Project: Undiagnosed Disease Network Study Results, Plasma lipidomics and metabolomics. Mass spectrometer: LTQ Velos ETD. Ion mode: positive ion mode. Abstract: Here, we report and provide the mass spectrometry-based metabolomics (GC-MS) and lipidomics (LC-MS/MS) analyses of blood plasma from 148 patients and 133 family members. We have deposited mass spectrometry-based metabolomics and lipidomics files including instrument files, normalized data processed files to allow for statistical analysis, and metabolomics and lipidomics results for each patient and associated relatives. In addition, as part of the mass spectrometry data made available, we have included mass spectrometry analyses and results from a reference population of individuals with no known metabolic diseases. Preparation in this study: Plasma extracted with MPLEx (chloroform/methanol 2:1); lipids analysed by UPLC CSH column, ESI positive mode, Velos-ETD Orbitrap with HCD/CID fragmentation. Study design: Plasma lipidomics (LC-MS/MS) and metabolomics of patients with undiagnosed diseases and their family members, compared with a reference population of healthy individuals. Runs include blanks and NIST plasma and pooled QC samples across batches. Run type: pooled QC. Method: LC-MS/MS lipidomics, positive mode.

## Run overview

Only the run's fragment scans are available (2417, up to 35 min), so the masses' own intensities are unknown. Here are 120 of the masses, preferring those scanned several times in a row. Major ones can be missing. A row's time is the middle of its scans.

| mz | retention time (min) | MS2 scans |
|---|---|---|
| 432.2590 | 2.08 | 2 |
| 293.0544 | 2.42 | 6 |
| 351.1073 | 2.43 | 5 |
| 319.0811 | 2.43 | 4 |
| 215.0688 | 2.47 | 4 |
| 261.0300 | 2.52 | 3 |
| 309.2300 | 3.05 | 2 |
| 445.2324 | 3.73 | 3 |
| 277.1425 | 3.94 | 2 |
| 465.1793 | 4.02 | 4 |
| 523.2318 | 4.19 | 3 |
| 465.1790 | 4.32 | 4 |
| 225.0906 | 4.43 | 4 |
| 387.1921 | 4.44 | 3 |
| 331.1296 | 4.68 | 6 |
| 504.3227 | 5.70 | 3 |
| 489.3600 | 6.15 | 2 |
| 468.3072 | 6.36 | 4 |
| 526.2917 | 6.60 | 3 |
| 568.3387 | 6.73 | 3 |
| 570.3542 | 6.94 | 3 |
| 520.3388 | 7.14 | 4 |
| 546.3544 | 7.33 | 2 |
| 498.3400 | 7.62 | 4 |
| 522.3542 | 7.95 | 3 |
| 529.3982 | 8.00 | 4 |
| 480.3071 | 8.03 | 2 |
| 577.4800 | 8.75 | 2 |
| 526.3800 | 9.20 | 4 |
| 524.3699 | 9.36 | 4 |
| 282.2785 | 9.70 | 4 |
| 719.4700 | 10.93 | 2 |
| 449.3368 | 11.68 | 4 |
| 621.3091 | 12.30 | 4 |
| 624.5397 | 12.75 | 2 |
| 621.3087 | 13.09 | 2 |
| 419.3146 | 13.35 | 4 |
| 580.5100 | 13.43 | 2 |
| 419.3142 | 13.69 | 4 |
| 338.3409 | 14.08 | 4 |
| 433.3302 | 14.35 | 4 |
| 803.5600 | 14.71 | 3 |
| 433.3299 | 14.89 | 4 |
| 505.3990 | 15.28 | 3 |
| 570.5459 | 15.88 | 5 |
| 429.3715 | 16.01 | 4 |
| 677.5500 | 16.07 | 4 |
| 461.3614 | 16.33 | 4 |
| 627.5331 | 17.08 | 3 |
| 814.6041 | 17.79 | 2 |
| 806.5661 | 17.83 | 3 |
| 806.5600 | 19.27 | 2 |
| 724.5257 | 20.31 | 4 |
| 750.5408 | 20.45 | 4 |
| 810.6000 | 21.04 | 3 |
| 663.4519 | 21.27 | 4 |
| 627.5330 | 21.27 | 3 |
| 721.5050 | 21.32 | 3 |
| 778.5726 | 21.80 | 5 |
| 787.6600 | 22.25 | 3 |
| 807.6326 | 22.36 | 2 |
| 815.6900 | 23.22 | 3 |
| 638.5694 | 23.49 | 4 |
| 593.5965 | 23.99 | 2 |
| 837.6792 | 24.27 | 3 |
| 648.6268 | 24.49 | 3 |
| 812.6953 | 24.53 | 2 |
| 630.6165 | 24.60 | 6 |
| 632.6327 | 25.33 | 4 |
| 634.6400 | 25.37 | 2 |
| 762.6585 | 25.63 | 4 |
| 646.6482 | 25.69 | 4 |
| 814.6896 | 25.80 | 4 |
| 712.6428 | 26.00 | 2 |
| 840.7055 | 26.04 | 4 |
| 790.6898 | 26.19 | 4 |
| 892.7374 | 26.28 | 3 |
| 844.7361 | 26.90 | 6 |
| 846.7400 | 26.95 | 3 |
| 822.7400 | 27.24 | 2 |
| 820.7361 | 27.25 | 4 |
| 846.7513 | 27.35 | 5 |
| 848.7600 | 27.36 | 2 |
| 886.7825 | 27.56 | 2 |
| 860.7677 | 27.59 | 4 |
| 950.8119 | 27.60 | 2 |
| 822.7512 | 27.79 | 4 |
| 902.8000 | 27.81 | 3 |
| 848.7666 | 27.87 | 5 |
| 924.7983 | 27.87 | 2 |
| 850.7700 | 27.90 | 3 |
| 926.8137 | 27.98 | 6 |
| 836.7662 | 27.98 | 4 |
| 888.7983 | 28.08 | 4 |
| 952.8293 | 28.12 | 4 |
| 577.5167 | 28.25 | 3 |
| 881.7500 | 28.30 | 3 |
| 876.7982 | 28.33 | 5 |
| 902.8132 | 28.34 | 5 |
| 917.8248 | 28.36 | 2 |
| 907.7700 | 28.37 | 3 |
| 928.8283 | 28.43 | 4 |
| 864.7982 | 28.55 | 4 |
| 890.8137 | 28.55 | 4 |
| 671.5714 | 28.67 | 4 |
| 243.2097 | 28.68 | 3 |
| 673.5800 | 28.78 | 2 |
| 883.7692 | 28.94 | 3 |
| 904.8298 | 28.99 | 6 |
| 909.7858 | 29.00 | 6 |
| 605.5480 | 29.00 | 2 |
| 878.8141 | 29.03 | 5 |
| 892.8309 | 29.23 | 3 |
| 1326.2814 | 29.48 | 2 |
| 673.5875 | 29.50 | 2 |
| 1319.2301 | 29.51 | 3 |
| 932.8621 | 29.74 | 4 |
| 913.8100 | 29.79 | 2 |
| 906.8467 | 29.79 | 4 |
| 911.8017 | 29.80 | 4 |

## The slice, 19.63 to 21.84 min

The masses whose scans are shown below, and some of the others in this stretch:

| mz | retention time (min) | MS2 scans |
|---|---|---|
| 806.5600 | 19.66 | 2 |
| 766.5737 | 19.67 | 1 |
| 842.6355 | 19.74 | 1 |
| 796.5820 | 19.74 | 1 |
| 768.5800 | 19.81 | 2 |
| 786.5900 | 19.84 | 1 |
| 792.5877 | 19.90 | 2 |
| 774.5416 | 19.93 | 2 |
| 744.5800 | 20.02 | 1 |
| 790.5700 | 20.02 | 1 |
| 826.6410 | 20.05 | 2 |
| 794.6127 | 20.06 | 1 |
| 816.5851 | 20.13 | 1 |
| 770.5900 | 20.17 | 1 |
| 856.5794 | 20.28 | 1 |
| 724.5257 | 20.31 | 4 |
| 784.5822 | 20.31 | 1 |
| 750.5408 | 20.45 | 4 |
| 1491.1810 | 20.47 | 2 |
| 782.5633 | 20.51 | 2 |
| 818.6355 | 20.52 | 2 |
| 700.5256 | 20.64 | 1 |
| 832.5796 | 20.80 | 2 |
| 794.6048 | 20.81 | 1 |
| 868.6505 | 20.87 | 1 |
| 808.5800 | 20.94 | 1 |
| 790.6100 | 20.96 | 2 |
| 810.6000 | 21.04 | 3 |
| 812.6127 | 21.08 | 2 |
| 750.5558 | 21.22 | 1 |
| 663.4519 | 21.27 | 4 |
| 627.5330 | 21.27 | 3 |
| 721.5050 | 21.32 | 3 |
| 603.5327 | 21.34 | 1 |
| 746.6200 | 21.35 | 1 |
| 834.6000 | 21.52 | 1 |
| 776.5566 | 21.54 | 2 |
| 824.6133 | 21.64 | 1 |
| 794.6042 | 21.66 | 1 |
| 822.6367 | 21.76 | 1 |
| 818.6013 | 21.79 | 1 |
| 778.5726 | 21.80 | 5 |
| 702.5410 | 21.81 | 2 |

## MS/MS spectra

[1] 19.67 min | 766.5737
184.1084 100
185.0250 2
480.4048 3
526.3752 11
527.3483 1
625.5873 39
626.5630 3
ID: Tentative composition C44H81NO7P+. This scan alone may not settle the call. Estimated probability 0.70.
Fragment ions: 526.3752 C30H55O5P+•; 184.1084 C6H19NO3P+

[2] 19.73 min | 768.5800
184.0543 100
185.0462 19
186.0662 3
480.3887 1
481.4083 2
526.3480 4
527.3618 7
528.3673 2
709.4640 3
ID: Tentative composition C44H81NO7P+. The selected precursor is its M+2 isotope peak.

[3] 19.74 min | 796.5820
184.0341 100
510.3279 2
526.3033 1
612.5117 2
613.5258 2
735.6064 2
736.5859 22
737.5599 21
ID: Tentative composition C45H83NO8P+.

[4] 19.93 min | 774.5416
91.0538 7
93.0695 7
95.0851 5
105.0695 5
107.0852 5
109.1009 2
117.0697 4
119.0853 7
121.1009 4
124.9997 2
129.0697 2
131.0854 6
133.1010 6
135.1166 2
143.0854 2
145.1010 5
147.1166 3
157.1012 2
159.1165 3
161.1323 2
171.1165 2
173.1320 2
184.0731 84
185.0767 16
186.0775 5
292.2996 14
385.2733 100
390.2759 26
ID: The ion is C45H77NO7P+. Estimated probability 0.99. Class: Glycerophospholipids.
Fragment ions: 390.2759 C20H41NO4P+; 385.2733 C25H37O3+; 292.2996 C20H38N+; 184.0731 C5H15NO4P+; 145.1010 C11H13+; 133.1010 C10H13+; 131.0854 C10H11+; 121.1009 C9H13+; 119.0853 C9H11+; 107.0852 C8H11+; 105.0695 C8H9+; 95.0851 C7H11+; 93.0695 C7H9+; 91.0538 C7H7+

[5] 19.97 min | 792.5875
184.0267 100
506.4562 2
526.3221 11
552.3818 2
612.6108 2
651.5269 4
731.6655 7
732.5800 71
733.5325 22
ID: Tentative composition C46H83NO7P+.

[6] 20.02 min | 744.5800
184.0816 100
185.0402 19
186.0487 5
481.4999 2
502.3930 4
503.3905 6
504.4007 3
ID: Tentative composition C42H81NO7P+. The selected precursor is its M+2 isotope peak.

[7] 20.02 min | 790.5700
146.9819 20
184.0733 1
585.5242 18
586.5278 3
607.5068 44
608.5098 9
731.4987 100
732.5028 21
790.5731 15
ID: Likely formula C44H82NO7P ([M+Na]+, ion C44H82NNaO7P+). Estimated probability 0.74. Class: Glycerophospholipids.
Fragment ions: 790.5731 C44H82NNaO7P+ precursor; 731.4987 C41H73NaO7P+ loss of C3H9N; 585.5242 C39H69O3+; 146.9819 C2H5NaO4P+

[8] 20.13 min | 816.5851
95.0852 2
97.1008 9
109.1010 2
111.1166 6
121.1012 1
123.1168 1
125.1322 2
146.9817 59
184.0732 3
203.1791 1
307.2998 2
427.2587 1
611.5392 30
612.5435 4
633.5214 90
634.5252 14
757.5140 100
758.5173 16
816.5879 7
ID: Likely formula C46H84NO7P ([M+Na]+, ion C46H84NNaO7P+). Estimated probability 0.95. Class: Glycerophospholipids.
Fragment ions: 816.5879 C46H84NNaO7P+ precursor; 757.5140 C43H75NaO7P+ loss of C3H9N; 611.5392 C41H71O3+; 146.9817 C2H5NaO4P+; 111.1166 C8H15+; 97.1008 C7H13+

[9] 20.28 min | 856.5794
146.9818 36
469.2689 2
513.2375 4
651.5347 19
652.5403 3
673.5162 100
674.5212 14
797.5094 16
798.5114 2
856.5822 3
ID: A weak lead: PC 40:6, C48H84NO8P, [M+Na]+. Estimated probability 0.61.
Fragment ions: 856.5822 C48H84NNaO8P+ precursor; 797.5094 C45H75NaO8P+ loss of C3H9N; 651.5347 C43H71O4+; 513.2375 C27H39NaO6P+; 146.9818 C2H5NaO4P+

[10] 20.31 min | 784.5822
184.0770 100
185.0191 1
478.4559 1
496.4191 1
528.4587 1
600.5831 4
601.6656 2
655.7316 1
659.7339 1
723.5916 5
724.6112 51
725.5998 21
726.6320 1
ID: The ion is C44H83NO8P+.

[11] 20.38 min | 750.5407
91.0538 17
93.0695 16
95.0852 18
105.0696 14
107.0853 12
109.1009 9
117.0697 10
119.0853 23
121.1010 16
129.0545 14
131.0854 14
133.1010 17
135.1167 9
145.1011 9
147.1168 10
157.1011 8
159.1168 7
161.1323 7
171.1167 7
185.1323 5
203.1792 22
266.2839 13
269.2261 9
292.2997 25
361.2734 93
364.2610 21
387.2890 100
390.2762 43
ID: The ion is C43H77NO7P+. Estimated probability 1.00. Class: Glycerophospholipids.
Fragment ions: 390.2762 C20H41NO4P+; 387.2890 C25H39O3+; 364.2610 C18H39NO4P+; 361.2734 C23H37O3+; 292.2997 C20H38N+; 269.2261 C20H29+; 266.2839 C18H36N+; 203.1792 C15H23+; 185.1323 C14H17+; 171.1167 C13H15+; 161.1323 C12H17+; 159.1168 C12H15+; 157.1011 C12H13+; 147.1168 C11H15+; 145.1011 C11H13+; 135.1167 C10H15+; 133.1010 C10H13+; 131.0854 C10H11+; 129.0545 C6H9O3+; 121.1010 C9H13+; 119.0853 C9H11+; 117.0697 C9H9+; 109.1009 C8H13+; 107.0853 C8H11+; 105.0696 C8H9+; 95.0852 C7H11+; 93.0695 C7H9+; 91.0538 C7H7+

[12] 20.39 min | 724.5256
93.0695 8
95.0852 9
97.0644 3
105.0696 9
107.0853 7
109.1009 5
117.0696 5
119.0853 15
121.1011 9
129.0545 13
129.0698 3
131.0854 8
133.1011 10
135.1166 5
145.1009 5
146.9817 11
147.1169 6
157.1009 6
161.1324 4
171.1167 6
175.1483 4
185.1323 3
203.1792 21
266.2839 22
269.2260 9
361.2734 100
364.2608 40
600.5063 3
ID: The ion is C41H75NO7P+. Estimated probability 1.00. Class: Glycerophospholipids.
Fragment ions: 364.2608 C18H39NO4P+; 361.2734 C23H37O3+; 269.2260 C20H29+; 266.2839 C18H36N+; 203.1792 C15H23+; 175.1483 C13H19+; 171.1167 C13H15+; 157.1009 C12H13+; 147.1169 C11H15+; 145.1009 C11H13+; 135.1166 C10H15+; 133.1011 C10H13+; 131.0854 C10H11+; 129.0545 C6H9O3+; 121.1011 C9H13+; 119.0853 C9H11+; 117.0696 C9H9+; 109.1009 C8H13+; 107.0853 C8H11+; 105.0696 C8H9+; 95.0852 C7H11+; 93.0695 C7H9+

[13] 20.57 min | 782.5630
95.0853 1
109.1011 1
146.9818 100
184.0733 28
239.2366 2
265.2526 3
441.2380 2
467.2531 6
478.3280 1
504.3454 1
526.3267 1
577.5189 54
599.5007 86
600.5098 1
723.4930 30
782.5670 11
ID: [M+Na]+ of PC 34:1, C42H82NO8P. Estimated probability 0.97.
Fragment ions: 782.5670 C42H82NNaO8P+ precursor; 723.4930 C39H73NaO8P+ loss of C3H9N; 577.5189 C37H69O4+; 467.2531 C23H41NaO6P+; 146.9818 C2H5NaO4P+

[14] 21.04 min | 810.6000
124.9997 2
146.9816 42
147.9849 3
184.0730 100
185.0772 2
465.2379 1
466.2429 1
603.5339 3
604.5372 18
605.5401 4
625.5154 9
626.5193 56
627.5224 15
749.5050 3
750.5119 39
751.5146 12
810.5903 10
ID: Likely formula C46H84NO8P ([M+H]+, ion C46H85NO8P+). Estimated probability 0.99. Class: Glycerophospholipids.
Fragment ions: 810.5903 C46H85NO8P+ precursor; 184.0730 C5H15NO4P+

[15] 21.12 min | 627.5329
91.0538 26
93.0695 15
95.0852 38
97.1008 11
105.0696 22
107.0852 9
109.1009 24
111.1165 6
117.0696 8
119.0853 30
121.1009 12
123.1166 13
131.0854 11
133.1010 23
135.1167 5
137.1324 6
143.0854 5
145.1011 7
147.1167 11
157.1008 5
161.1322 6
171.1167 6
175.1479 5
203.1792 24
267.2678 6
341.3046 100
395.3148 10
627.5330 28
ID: Likely formula C41H72O5 ([M+H-H2O]+, ion C41H71O4+). Estimated probability 0.95. Class: Glycerolipids.
Fragment ions: 627.5330 C41H71O4+ precursor; 395.3148 C24H43O4+; 341.3046 C21H41O3+; 267.2678 C18H35O+; 203.1792 C15H23+; 175.1479 C13H19+; 171.1167 C13H15+; 161.1322 C12H17+; 157.1008 C12H13+; 147.1167 C11H15+; 145.1011 C11H13+; 143.0854 C11H11+; 137.1324 C10H17+; 135.1167 C10H15+; 133.1010 C10H13+; 131.0854 C10H11+; 123.1166 C9H15+; 121.1009 C9H13+; 119.0853 C9H11+; 117.0696 C9H9+; 111.1165 C8H15+; 109.1009 C8H13+; 107.0852 C8H11+; 105.0696 C8H9+; 97.1008 C7H13+; 95.0852 C7H11+; 93.0695 C7H9+; 91.0538 C7H7+

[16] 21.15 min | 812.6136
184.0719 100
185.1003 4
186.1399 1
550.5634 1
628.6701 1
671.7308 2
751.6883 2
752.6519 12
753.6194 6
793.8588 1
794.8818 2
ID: Lipid: PC 38:3 (C46H86NO8P, [M+H]+).

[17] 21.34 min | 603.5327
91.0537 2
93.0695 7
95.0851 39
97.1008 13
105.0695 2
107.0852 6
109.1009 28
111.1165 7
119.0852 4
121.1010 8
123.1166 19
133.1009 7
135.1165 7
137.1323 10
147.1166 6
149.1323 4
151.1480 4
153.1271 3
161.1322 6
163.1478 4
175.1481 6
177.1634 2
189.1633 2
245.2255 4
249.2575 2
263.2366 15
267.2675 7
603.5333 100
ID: Likely formula C39H72O5 ([M+H-H2O]+, ion C39H71O4+). Estimated probability 0.92. Class: Glycerolipids.
Fragment ions: 603.5333 C39H71O4+ precursor; 267.2675 C18H35O+; 263.2366 C18H31O+; 249.2575 C18H33+; 245.2255 C18H29+; 189.1633 C14H21+; 177.1634 C13H21+; 175.1481 C13H19+; 163.1478 C12H19+; 161.1322 C12H17+; 153.1271 C10H17O+; 151.1480 C11H19+; 149.1323 C11H17+; 147.1166 C11H15+; 137.1323 C10H17+; 135.1165 C10H15+; 133.1009 C10H13+; 123.1166 C9H15+; 121.1010 C9H13+; 119.0852 C9H11+; 111.1165 C8H15+; 109.1009 C8H13+; 107.0852 C8H11+; 105.0695 C8H9+; 97.1008 C7H13+; 95.0851 C7H11+; 93.0695 C7H9+; 91.0537 C7H7+

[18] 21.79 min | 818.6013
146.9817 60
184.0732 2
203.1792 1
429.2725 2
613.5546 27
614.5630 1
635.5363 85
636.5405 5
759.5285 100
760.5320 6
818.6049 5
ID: Likely formula C46H86NO7P ([M+Na]+, ion C46H86NNaO7P+). Estimated probability 0.99. Class: Glycerophospholipids.
Fragment ions: 818.6049 C46H86NNaO7P+ precursor; 759.5285 C43H77NaO7P+ loss of C3H9N; 613.5546 C41H73O3+; 146.9817 C2H5NaO4P+

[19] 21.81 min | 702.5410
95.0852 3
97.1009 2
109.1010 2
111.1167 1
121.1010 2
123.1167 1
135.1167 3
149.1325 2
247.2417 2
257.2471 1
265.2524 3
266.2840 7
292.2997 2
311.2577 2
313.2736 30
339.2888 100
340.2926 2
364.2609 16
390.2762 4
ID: Likely formula C39H76NO7P ([M+H]+, ion C39H77NO7P+). Estimated probability 0.98. Class: Glycerophospholipids.
Fragment ions: 390.2762 C20H41NO4P+; 364.2609 C18H39NO4P+; 339.2888 C21H39O3+; 313.2736 C19H37O3+; 266.2840 C18H36N+

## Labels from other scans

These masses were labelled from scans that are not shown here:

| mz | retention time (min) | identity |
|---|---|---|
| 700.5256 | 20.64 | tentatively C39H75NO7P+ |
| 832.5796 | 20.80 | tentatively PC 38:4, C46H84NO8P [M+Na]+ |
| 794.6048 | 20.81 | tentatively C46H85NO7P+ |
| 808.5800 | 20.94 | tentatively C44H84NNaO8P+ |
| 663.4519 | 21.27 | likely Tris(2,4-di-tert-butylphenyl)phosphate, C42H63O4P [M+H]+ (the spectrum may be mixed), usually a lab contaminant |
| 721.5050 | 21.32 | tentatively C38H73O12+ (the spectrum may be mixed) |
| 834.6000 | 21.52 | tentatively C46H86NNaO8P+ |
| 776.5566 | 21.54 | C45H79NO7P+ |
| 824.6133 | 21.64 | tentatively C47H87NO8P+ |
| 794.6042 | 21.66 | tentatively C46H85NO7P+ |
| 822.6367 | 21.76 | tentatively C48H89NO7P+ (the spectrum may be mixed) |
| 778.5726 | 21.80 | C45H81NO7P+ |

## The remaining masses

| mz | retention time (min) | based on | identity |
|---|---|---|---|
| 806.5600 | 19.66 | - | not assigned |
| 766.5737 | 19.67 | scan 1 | tentatively C44H81NO7P+ |
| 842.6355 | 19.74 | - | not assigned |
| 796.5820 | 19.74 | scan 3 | tentatively C45H83NO8P+ |
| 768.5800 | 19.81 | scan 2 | perhaps an isotope peak of C44H81NO7P+ |
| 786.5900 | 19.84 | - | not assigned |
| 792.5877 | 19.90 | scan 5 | tentatively C46H83NO7P+ |
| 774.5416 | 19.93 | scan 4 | C45H77NO7P+ |
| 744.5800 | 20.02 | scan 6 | perhaps an isotope peak of C42H81NO7P+ |
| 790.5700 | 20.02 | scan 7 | probably C44H82NO7P [M+Na]+ |
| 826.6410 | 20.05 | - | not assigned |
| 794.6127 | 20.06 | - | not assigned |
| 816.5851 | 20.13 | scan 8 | probably C46H84NO7P [M+Na]+ |
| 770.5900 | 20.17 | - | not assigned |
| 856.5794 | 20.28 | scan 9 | tentatively PC 40:6, C48H84NO8P [M+Na]+ |
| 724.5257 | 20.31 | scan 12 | C41H75NO7P+ |
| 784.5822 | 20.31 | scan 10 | probably C44H83NO8P+ |
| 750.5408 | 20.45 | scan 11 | C43H77NO7P+ |
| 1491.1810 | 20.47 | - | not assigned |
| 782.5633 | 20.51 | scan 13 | PC 34:1, C42H82NO8P [M+Na]+ |
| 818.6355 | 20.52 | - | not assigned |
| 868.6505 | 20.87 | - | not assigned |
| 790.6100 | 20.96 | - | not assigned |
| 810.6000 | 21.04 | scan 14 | probably C46H84NO8P [M+H]+ |
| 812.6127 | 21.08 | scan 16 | PC 38:3, C46H86NO8P [M+H]+ |
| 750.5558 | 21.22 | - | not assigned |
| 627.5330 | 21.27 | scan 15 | probably C41H72O5 [M+H-H2O]+ |
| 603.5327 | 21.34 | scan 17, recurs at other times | probably C39H72O5 [M+H-H2O]+ (perhaps background, or a peak's tail) |
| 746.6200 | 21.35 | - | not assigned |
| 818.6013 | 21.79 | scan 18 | probably C46H86NO7P [M+Na]+ |
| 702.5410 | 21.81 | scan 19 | probably C39H76NO7P [M+H]+ |